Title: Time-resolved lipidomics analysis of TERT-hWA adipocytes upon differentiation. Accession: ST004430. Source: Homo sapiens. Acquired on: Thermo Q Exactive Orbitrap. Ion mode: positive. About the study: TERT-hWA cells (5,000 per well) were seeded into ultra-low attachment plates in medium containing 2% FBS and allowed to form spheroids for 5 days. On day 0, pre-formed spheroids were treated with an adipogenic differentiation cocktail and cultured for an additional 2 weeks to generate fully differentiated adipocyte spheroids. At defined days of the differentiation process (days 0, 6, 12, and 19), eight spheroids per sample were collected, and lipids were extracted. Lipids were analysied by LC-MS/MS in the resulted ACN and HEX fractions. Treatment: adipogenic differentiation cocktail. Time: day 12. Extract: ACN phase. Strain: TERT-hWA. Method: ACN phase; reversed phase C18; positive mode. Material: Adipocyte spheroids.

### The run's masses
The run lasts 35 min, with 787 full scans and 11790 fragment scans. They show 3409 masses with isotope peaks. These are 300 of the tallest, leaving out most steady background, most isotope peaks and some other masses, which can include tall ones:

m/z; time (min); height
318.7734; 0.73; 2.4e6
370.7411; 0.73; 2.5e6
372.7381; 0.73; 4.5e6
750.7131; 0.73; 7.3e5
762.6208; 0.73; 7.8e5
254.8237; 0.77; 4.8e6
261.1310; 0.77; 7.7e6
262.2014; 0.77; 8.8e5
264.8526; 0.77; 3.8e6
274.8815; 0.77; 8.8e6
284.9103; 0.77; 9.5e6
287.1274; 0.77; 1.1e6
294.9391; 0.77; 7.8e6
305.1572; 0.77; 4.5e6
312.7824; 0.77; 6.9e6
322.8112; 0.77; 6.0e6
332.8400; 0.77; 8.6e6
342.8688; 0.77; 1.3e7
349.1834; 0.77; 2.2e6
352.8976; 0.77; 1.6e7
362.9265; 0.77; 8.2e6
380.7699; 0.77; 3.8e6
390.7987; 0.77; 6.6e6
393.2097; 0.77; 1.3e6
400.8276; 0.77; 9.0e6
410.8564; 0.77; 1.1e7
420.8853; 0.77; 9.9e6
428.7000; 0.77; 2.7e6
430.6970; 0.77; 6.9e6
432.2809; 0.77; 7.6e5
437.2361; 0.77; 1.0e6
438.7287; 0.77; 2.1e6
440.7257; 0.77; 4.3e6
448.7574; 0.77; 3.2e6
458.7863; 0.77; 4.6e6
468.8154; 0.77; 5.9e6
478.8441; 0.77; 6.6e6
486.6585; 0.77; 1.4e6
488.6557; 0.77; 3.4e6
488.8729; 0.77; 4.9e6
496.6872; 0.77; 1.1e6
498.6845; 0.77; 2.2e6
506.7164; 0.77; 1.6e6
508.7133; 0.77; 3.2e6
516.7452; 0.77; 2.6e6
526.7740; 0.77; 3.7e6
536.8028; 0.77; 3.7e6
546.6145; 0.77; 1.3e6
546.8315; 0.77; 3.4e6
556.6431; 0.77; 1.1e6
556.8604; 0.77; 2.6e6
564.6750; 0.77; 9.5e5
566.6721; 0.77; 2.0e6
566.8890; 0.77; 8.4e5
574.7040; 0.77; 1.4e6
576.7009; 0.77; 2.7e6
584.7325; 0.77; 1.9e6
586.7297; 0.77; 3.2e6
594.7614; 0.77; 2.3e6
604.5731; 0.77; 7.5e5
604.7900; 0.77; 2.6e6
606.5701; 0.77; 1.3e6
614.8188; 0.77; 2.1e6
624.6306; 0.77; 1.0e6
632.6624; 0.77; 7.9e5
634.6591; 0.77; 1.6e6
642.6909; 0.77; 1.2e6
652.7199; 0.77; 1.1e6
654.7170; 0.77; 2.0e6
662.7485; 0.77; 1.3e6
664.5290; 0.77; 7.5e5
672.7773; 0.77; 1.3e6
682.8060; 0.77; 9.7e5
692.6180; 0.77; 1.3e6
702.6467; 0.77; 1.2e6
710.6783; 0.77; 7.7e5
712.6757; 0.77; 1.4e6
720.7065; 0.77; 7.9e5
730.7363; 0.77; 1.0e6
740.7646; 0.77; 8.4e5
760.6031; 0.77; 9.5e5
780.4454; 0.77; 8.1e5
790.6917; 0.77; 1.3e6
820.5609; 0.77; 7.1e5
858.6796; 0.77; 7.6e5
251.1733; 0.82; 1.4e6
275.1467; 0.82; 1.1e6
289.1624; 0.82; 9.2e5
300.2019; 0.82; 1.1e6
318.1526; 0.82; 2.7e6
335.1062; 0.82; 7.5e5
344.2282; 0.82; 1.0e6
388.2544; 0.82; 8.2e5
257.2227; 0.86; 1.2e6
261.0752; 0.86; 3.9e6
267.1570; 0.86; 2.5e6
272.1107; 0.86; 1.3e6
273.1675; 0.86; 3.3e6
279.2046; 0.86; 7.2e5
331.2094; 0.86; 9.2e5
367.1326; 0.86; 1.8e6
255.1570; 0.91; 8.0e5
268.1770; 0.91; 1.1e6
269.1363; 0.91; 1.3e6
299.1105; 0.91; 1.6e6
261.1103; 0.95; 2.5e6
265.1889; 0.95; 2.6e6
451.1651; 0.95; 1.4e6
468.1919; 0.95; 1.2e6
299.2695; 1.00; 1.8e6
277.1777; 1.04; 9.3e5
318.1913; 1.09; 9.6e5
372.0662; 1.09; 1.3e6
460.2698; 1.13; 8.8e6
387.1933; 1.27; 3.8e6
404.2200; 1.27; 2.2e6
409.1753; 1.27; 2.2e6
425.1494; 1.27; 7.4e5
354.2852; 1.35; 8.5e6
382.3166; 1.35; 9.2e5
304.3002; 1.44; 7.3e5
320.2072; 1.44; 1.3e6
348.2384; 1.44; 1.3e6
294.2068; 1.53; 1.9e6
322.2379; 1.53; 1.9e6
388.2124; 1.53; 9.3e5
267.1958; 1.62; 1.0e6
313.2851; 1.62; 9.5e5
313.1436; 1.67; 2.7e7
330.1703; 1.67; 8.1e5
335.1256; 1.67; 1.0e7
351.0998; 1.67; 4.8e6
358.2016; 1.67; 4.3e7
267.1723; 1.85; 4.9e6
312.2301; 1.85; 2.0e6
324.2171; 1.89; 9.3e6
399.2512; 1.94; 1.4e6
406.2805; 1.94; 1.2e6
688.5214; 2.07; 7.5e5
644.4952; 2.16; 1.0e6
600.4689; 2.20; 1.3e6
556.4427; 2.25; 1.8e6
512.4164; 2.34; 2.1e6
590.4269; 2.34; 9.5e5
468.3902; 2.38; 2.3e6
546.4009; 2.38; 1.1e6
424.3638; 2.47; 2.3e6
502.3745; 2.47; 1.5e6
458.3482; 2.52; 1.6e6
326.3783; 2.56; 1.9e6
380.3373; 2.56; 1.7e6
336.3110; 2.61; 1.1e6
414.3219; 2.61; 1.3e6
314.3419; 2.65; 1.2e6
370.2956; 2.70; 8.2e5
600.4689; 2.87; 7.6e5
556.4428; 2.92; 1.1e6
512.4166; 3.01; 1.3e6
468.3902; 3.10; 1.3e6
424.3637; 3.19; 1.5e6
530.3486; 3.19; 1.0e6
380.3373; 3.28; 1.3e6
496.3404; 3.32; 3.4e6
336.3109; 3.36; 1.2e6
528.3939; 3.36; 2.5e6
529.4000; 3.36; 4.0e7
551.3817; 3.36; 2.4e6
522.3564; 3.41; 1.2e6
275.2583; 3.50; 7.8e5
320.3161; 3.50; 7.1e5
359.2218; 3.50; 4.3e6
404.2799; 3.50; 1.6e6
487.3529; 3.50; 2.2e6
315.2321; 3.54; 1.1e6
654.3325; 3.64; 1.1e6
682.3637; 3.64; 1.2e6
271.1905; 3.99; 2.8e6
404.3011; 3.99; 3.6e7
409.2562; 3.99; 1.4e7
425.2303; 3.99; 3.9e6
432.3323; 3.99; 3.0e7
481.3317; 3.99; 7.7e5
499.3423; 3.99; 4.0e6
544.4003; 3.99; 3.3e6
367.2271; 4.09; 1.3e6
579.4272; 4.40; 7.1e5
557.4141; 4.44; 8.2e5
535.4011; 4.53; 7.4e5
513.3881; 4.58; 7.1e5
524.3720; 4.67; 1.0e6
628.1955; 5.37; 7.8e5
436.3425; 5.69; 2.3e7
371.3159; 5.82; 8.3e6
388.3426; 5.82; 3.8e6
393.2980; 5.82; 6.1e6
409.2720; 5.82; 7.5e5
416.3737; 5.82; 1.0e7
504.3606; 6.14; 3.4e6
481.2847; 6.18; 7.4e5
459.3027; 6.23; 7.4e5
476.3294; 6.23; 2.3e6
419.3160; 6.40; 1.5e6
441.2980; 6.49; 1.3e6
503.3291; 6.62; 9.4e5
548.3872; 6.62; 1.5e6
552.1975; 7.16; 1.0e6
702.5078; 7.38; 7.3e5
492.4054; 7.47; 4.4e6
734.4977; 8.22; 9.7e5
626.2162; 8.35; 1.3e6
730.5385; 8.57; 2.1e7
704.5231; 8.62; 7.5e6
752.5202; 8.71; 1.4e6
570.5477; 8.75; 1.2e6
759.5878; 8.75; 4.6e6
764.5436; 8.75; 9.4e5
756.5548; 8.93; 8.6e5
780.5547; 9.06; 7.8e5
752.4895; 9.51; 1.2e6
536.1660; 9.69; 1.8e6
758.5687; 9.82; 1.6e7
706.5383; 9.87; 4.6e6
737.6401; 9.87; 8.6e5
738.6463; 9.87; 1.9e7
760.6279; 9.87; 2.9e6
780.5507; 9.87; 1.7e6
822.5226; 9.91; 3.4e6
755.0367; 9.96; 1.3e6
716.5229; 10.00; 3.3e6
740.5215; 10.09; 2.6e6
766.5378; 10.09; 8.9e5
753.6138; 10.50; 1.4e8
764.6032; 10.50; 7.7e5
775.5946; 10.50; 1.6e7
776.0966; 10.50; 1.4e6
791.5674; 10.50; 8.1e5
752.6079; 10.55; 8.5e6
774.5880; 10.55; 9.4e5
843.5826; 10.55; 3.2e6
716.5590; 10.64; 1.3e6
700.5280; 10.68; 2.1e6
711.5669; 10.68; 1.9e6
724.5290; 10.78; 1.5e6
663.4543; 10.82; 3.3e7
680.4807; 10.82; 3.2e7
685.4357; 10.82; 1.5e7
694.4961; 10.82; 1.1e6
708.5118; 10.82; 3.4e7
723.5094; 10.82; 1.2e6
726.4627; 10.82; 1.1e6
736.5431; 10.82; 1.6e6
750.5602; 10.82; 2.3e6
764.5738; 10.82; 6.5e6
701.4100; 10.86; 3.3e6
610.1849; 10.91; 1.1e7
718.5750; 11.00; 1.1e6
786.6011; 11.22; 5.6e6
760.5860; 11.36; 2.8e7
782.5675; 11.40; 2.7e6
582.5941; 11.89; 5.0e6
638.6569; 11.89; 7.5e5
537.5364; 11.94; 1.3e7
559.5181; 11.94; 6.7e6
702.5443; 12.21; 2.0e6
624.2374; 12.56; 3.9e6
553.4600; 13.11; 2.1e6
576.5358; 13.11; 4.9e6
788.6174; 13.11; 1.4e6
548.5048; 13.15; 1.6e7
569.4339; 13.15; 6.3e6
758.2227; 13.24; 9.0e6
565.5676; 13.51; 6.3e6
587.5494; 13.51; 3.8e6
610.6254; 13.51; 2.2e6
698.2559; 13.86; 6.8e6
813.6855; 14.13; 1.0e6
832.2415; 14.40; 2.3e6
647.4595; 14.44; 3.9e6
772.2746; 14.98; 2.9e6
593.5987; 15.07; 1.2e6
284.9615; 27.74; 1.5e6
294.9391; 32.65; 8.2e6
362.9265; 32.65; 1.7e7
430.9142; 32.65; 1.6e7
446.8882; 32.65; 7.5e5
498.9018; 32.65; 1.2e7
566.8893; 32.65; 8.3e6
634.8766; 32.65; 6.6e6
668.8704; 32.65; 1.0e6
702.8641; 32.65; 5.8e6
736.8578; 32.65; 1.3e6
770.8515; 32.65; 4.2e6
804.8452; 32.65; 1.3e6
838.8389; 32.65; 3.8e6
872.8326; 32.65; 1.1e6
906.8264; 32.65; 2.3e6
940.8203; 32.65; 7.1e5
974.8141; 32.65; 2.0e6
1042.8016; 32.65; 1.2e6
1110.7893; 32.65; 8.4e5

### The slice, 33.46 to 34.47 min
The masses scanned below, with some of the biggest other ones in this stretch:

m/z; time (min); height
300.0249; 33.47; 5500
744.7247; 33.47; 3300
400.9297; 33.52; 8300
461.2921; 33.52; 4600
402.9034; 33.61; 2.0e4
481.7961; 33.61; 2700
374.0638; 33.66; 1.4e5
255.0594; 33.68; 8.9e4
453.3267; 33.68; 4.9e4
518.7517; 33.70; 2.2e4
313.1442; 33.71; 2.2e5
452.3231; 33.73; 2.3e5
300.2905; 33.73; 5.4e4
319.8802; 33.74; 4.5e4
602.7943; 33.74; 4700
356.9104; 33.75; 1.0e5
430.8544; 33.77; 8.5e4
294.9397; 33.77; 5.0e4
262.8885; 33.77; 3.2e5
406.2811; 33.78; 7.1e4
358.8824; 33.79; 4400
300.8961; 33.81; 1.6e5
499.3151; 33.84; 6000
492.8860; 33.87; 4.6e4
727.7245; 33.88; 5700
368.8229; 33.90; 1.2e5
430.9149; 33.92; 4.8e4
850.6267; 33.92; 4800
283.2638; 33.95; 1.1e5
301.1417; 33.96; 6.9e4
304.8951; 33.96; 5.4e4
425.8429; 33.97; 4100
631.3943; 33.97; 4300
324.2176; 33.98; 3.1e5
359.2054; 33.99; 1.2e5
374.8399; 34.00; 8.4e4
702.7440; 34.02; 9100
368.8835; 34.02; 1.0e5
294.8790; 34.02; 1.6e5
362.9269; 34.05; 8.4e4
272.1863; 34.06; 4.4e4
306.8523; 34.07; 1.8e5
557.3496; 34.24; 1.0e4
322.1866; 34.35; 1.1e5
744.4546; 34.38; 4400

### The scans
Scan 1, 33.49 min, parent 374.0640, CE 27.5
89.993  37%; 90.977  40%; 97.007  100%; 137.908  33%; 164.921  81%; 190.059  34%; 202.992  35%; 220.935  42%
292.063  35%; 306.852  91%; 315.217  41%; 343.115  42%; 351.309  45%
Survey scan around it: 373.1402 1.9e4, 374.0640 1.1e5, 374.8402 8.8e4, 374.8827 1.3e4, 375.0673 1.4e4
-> Likely inorganic or metal-containing ion. This scan alone may not settle the call. (p = 0.78)

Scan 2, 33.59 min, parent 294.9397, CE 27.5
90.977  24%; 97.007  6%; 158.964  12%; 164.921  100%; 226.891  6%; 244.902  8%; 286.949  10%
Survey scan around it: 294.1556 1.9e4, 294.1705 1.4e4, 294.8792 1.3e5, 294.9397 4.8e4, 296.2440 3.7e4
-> Likely salt cluster ion. This scan alone may not settle the call. (p = 0.78) The spectrum may be mixed.

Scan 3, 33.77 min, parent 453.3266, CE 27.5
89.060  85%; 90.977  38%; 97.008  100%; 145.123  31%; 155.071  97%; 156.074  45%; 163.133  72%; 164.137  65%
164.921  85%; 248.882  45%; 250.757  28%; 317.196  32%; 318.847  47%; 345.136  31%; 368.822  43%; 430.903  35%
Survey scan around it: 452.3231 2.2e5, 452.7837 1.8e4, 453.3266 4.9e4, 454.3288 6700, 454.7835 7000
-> Ion formula probably C22H46NO8+. What was isolated is the M+1 isotope of that ion.

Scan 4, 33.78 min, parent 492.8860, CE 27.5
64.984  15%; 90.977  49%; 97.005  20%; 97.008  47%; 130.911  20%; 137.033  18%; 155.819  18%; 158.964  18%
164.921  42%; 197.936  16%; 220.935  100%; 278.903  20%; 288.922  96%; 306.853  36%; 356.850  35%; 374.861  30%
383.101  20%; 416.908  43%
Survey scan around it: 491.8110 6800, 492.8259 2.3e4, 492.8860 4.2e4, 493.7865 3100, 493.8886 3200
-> Likely inorganic or metal-containing ion. (p = 0.80)

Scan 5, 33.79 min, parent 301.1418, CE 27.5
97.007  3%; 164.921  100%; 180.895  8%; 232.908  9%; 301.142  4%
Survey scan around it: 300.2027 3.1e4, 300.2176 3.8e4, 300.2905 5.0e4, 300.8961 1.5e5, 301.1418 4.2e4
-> Composition C16H22NaO4+; not identified further. This ion alone may not settle the call. Much of the strong signal is not assigned to this ion. The spectrum may be mixed.

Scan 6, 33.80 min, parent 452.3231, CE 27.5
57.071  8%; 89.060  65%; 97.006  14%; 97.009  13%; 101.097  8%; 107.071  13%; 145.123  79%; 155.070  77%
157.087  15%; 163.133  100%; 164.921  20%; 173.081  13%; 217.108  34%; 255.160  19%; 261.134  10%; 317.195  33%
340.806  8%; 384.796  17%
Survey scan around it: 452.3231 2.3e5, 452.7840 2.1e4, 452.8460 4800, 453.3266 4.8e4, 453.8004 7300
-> Tentatively Bis[2-(2-butoxyethoxy)ethyl] hexandioate, CCCCOCCOCCOC(=O)CCCCC(=O)OCCOCCOCCCC (C22H42O8, [M+NH4]+). (p = 0.69).
Peak formulas, by exact mass: 217.108 C10H17O5+; 173.081 C8H13O4+; 163.133 C8H19O3+; 157.087 C8H13O3+; 155.070 C8H11O3+; 145.123 C8H17O2+; 107.071 C4H11O3+; 101.097 C6H13O+; 89.060 C4H9O2+; 57.071 C4H9+
Candidates for C22H42O8 [M+NH4]+, with the chance of each: 69% Bis[2-(2-butoxyethoxy)ethyl] hexandioate, CCCCOCCOCCOC(=O)CCCCC(=O)OCCOCCOCCCC; 31% other

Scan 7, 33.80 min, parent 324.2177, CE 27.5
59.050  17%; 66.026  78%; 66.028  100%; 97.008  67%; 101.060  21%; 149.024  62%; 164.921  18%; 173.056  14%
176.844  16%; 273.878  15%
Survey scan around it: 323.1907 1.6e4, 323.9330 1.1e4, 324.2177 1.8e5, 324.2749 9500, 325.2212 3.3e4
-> Composition C18H30NO4+; not identified further. This scan alone may not settle the call. Much of the strong signal is not assigned to this ion.

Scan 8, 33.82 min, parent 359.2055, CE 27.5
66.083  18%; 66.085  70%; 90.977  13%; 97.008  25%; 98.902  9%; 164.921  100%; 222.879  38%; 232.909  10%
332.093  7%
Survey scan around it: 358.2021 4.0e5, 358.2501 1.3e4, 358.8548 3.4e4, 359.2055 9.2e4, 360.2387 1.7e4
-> Ion formula probably C21H28NO4+. What was isolated is the M+1 isotope of that ion.

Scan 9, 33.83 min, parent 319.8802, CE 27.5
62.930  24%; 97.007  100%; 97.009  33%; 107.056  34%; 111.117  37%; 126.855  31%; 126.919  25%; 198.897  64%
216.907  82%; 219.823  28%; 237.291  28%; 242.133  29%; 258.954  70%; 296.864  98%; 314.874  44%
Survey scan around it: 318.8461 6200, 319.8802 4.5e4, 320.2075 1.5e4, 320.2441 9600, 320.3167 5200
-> Likely inorganic or metal-containing ion. (p = 0.80) The spectrum may be mixed.

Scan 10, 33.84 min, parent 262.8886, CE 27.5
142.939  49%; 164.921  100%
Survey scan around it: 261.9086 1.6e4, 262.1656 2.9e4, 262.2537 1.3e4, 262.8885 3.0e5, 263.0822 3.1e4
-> Likely inorganic or metal-containing ion. (p = 0.80)

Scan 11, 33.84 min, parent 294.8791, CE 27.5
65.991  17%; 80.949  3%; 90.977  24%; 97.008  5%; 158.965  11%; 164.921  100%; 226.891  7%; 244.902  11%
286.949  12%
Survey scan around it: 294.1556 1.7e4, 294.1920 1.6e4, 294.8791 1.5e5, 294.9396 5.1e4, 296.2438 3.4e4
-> Likely inorganic or metal-containing ion. (p = 0.80)

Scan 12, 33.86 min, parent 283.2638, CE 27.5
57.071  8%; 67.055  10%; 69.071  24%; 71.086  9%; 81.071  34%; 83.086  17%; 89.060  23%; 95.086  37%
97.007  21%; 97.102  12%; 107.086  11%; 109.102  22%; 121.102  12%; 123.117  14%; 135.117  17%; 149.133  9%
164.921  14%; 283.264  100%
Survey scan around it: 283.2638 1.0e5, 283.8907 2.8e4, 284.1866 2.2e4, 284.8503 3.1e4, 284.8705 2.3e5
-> C18H35O2+; most likely C18H34O2 as [M+H]+. No structure assigned. (p = 0.78).
Peak formulas, by exact mass: 283.264 C18H35O2+ precursor; 149.133 C11H17+; 135.117 C10H15+; 123.117 C9H15+; 121.102 C9H13+; 109.102 C8H13+; 107.086 C8H11+; 97.102 C7H13+; 95.086 C7H11+; 83.086 C6H11+; 81.071 C6H9+; 71.086 C5H11+; 69.071 C5H9+; 67.055 C5H7+; 57.071 C4H9+

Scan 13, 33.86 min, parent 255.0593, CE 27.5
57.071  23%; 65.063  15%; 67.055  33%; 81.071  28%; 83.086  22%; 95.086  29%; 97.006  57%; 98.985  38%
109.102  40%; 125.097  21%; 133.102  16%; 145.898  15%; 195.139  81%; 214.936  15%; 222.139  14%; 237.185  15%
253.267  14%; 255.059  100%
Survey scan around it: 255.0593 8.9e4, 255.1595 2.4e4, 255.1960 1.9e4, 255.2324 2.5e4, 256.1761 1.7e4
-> No annotation.

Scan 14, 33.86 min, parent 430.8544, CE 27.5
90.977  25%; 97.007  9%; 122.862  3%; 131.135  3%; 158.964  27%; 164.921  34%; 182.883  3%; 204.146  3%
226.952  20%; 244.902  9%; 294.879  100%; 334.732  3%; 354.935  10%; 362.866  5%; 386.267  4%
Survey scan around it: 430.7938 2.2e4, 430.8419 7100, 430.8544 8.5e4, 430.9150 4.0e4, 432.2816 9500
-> Likely inorganic or metal-containing ion. (p = 0.80)

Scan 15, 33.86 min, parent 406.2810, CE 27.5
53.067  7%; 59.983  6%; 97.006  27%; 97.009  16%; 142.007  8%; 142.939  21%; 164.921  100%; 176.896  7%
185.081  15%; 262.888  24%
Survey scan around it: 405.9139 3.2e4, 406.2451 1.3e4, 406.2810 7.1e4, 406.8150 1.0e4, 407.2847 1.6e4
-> Ion formula probably C20H40NO7+. This spectrum alone may not be enough to confirm it. Much of the strong signal is not assigned to this ion.

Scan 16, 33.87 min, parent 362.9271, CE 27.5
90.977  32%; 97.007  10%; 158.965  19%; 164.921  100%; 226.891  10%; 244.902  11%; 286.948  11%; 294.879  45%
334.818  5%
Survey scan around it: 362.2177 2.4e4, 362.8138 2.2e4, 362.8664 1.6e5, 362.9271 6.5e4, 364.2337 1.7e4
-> Likely salt cluster ion. (p = 0.80) The spectrum may be mixed.

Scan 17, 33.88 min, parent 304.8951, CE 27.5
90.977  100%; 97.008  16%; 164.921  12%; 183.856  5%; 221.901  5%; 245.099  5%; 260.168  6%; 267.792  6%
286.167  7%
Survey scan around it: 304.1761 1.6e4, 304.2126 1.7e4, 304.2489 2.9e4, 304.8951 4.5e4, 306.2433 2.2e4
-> Likely inorganic or metal-containing ion. This scan alone may not settle the call. (p = 0.78)

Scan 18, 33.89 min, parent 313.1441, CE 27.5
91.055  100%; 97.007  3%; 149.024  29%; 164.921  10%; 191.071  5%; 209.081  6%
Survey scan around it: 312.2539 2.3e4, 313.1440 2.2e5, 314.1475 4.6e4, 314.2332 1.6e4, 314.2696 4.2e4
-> Likely Benzyl butyl phthalate, CCCCOC(=O)c1ccccc1C(=O)OCc1ccccc1 or a close isomer (C19H20O4, [M+H]+). (p = 0.82). Likely class: Benzene and substituted derivatives.
Peak formulas, by exact mass: 209.081 C11H13O4+; 191.071 C11H11O3+; 149.024 C8H5O3+; 91.055 C7H7+

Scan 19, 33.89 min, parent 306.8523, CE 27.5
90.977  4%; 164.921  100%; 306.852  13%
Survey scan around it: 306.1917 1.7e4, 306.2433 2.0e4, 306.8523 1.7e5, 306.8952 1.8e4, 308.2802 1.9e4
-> Likely inorganic or metal-containing ion. (p = 0.80)

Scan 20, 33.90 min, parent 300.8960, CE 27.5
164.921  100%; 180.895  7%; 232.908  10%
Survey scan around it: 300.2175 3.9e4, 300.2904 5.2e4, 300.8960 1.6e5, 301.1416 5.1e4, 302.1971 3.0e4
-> Likely inorganic or metal-containing ion. (p = 0.80)

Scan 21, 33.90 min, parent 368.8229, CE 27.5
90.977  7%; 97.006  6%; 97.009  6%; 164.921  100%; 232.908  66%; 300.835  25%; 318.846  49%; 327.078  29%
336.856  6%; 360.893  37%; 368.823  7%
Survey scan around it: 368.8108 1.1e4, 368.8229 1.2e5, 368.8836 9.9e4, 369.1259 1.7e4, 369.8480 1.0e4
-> Likely inorganic or metal-containing ion. (p = 0.80) The spectrum may be mixed.

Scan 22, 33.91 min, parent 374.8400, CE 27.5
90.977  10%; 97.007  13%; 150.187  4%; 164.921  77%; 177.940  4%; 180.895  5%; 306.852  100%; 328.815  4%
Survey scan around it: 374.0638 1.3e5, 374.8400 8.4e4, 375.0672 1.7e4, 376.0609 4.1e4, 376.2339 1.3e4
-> Likely inorganic or metal-containing ion. (p = 0.80)

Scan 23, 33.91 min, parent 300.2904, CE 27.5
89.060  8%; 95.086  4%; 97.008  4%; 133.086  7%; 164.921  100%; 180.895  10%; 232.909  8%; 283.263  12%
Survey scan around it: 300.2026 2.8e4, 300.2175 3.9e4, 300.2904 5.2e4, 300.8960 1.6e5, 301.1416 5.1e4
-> Ion formula probably C18H38NO2+. Much of the strong signal is not assigned to this ion. The spectrum may be mixed.

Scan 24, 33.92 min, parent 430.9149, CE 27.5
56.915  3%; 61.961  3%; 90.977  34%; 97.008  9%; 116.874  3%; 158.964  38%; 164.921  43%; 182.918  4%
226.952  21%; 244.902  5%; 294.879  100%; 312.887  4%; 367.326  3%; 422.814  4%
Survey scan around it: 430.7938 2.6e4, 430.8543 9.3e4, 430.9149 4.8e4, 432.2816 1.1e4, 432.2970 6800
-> Likely salt cluster ion. (p = 0.80) The spectrum may be mixed.

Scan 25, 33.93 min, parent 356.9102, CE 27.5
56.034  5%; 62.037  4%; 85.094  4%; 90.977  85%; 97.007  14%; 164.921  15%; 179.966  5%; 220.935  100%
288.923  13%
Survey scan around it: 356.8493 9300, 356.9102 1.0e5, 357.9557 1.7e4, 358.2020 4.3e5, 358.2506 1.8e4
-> Likely inorganic or metal-containing ion. This scan alone may not settle the call. (p = 0.78)

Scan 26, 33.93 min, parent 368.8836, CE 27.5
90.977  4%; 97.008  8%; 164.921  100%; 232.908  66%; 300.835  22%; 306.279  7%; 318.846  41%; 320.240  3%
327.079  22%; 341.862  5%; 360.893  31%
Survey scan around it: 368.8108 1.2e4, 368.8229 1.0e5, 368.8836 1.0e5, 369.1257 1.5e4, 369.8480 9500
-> Likely inorganic or metal-containing ion. (p = 0.80) The spectrum may be mixed.

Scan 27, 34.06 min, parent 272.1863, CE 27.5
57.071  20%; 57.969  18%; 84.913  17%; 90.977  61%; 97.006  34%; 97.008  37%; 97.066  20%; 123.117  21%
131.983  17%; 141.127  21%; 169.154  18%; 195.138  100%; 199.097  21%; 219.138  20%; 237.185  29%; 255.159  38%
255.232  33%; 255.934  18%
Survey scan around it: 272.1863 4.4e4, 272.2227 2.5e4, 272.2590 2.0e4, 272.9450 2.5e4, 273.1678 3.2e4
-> Ion formula probably C14H26NO4+. This spectrum alone may not be enough to confirm it. The spectrum may be mixed.

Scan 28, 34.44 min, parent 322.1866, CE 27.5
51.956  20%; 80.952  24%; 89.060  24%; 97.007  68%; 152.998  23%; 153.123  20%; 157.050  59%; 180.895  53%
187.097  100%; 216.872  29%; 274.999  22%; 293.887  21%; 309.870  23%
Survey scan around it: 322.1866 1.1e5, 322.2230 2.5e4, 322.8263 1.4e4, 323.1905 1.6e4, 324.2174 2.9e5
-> Low-mass fragments fit 89.060 C4H9O2+.

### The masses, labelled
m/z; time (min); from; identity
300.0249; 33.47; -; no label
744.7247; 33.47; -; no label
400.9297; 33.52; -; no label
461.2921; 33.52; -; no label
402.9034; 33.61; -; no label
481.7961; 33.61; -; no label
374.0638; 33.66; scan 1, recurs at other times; probably an inorganic or metal-containing ion (perhaps background, or a peak's tail)
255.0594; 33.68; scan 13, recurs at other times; no label (perhaps background, or a peak's tail)
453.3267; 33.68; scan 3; perhaps an isotope peak of C22H46NO8+
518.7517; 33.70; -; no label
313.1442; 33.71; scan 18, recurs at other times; likely Benzyl butyl phthalate or an isomer, C19H20O4 [M+H]+, usually a lab contaminant (perhaps background, or a peak's tail)
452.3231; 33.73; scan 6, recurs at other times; tentatively Bis[2-(2-butoxyethoxy)ethyl] hexandioate, C22H42O8 [M+NH4]+, usually a lab contaminant (perhaps background, or a peak's tail)
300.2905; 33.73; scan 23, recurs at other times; tentatively C18H38NO2+ (the spectrum may be mixed) (perhaps background, or a peak's tail)
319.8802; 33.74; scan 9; probably an inorganic or metal-containing ion
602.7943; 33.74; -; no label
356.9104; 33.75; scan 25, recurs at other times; probably an inorganic or metal-containing ion (perhaps background, or a peak's tail)
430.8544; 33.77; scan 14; probably an inorganic or metal-containing ion
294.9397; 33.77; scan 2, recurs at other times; probably a salt cluster ion (perhaps background, or a peak's tail)
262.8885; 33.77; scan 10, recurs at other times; probably an inorganic or metal-containing ion (perhaps background, or a peak's tail)
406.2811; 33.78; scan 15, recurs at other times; tentatively C20H40NO7+ (the spectrum may be mixed) (perhaps background, or a peak's tail)
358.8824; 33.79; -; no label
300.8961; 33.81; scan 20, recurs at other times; probably an inorganic or metal-containing ion (perhaps background, or a peak's tail)
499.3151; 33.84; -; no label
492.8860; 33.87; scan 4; probably an inorganic or metal-containing ion
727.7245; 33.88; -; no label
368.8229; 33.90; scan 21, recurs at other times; probably an inorganic or metal-containing ion (perhaps background, or a peak's tail)
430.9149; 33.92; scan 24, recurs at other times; probably a salt cluster ion (perhaps background, or a peak's tail)
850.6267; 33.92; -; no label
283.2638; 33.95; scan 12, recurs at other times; probably C18H34O2 [M+H]+ (perhaps background, or a peak's tail)
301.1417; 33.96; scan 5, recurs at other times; probably C16H22NaO4+ (the spectrum may be mixed) (perhaps background, or a peak's tail)
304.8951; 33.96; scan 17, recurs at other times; probably an inorganic or metal-containing ion (perhaps background, or a peak's tail)
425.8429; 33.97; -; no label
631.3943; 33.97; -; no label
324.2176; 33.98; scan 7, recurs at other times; probably C18H30NO4+ (the spectrum may be mixed) (perhaps background, or a peak's tail)
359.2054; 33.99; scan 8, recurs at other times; perhaps an isotope peak of C21H28NO4+ (perhaps background, or a peak's tail)
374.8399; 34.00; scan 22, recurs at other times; probably an inorganic or metal-containing ion (perhaps background, or a peak's tail)
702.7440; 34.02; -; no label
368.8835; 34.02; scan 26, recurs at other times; probably an inorganic or metal-containing ion (perhaps background, or a peak's tail)
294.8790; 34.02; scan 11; probably an inorganic or metal-containing ion
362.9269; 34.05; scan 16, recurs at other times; probably a salt cluster ion (perhaps background, or a peak's tail)
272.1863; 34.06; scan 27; tentatively C14H26NO4+ (the spectrum may be mixed)
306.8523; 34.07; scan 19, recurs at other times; probably an inorganic or metal-containing ion (perhaps background, or a peak's tail)
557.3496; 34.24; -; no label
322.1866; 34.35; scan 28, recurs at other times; no label (perhaps background, or a peak's tail)
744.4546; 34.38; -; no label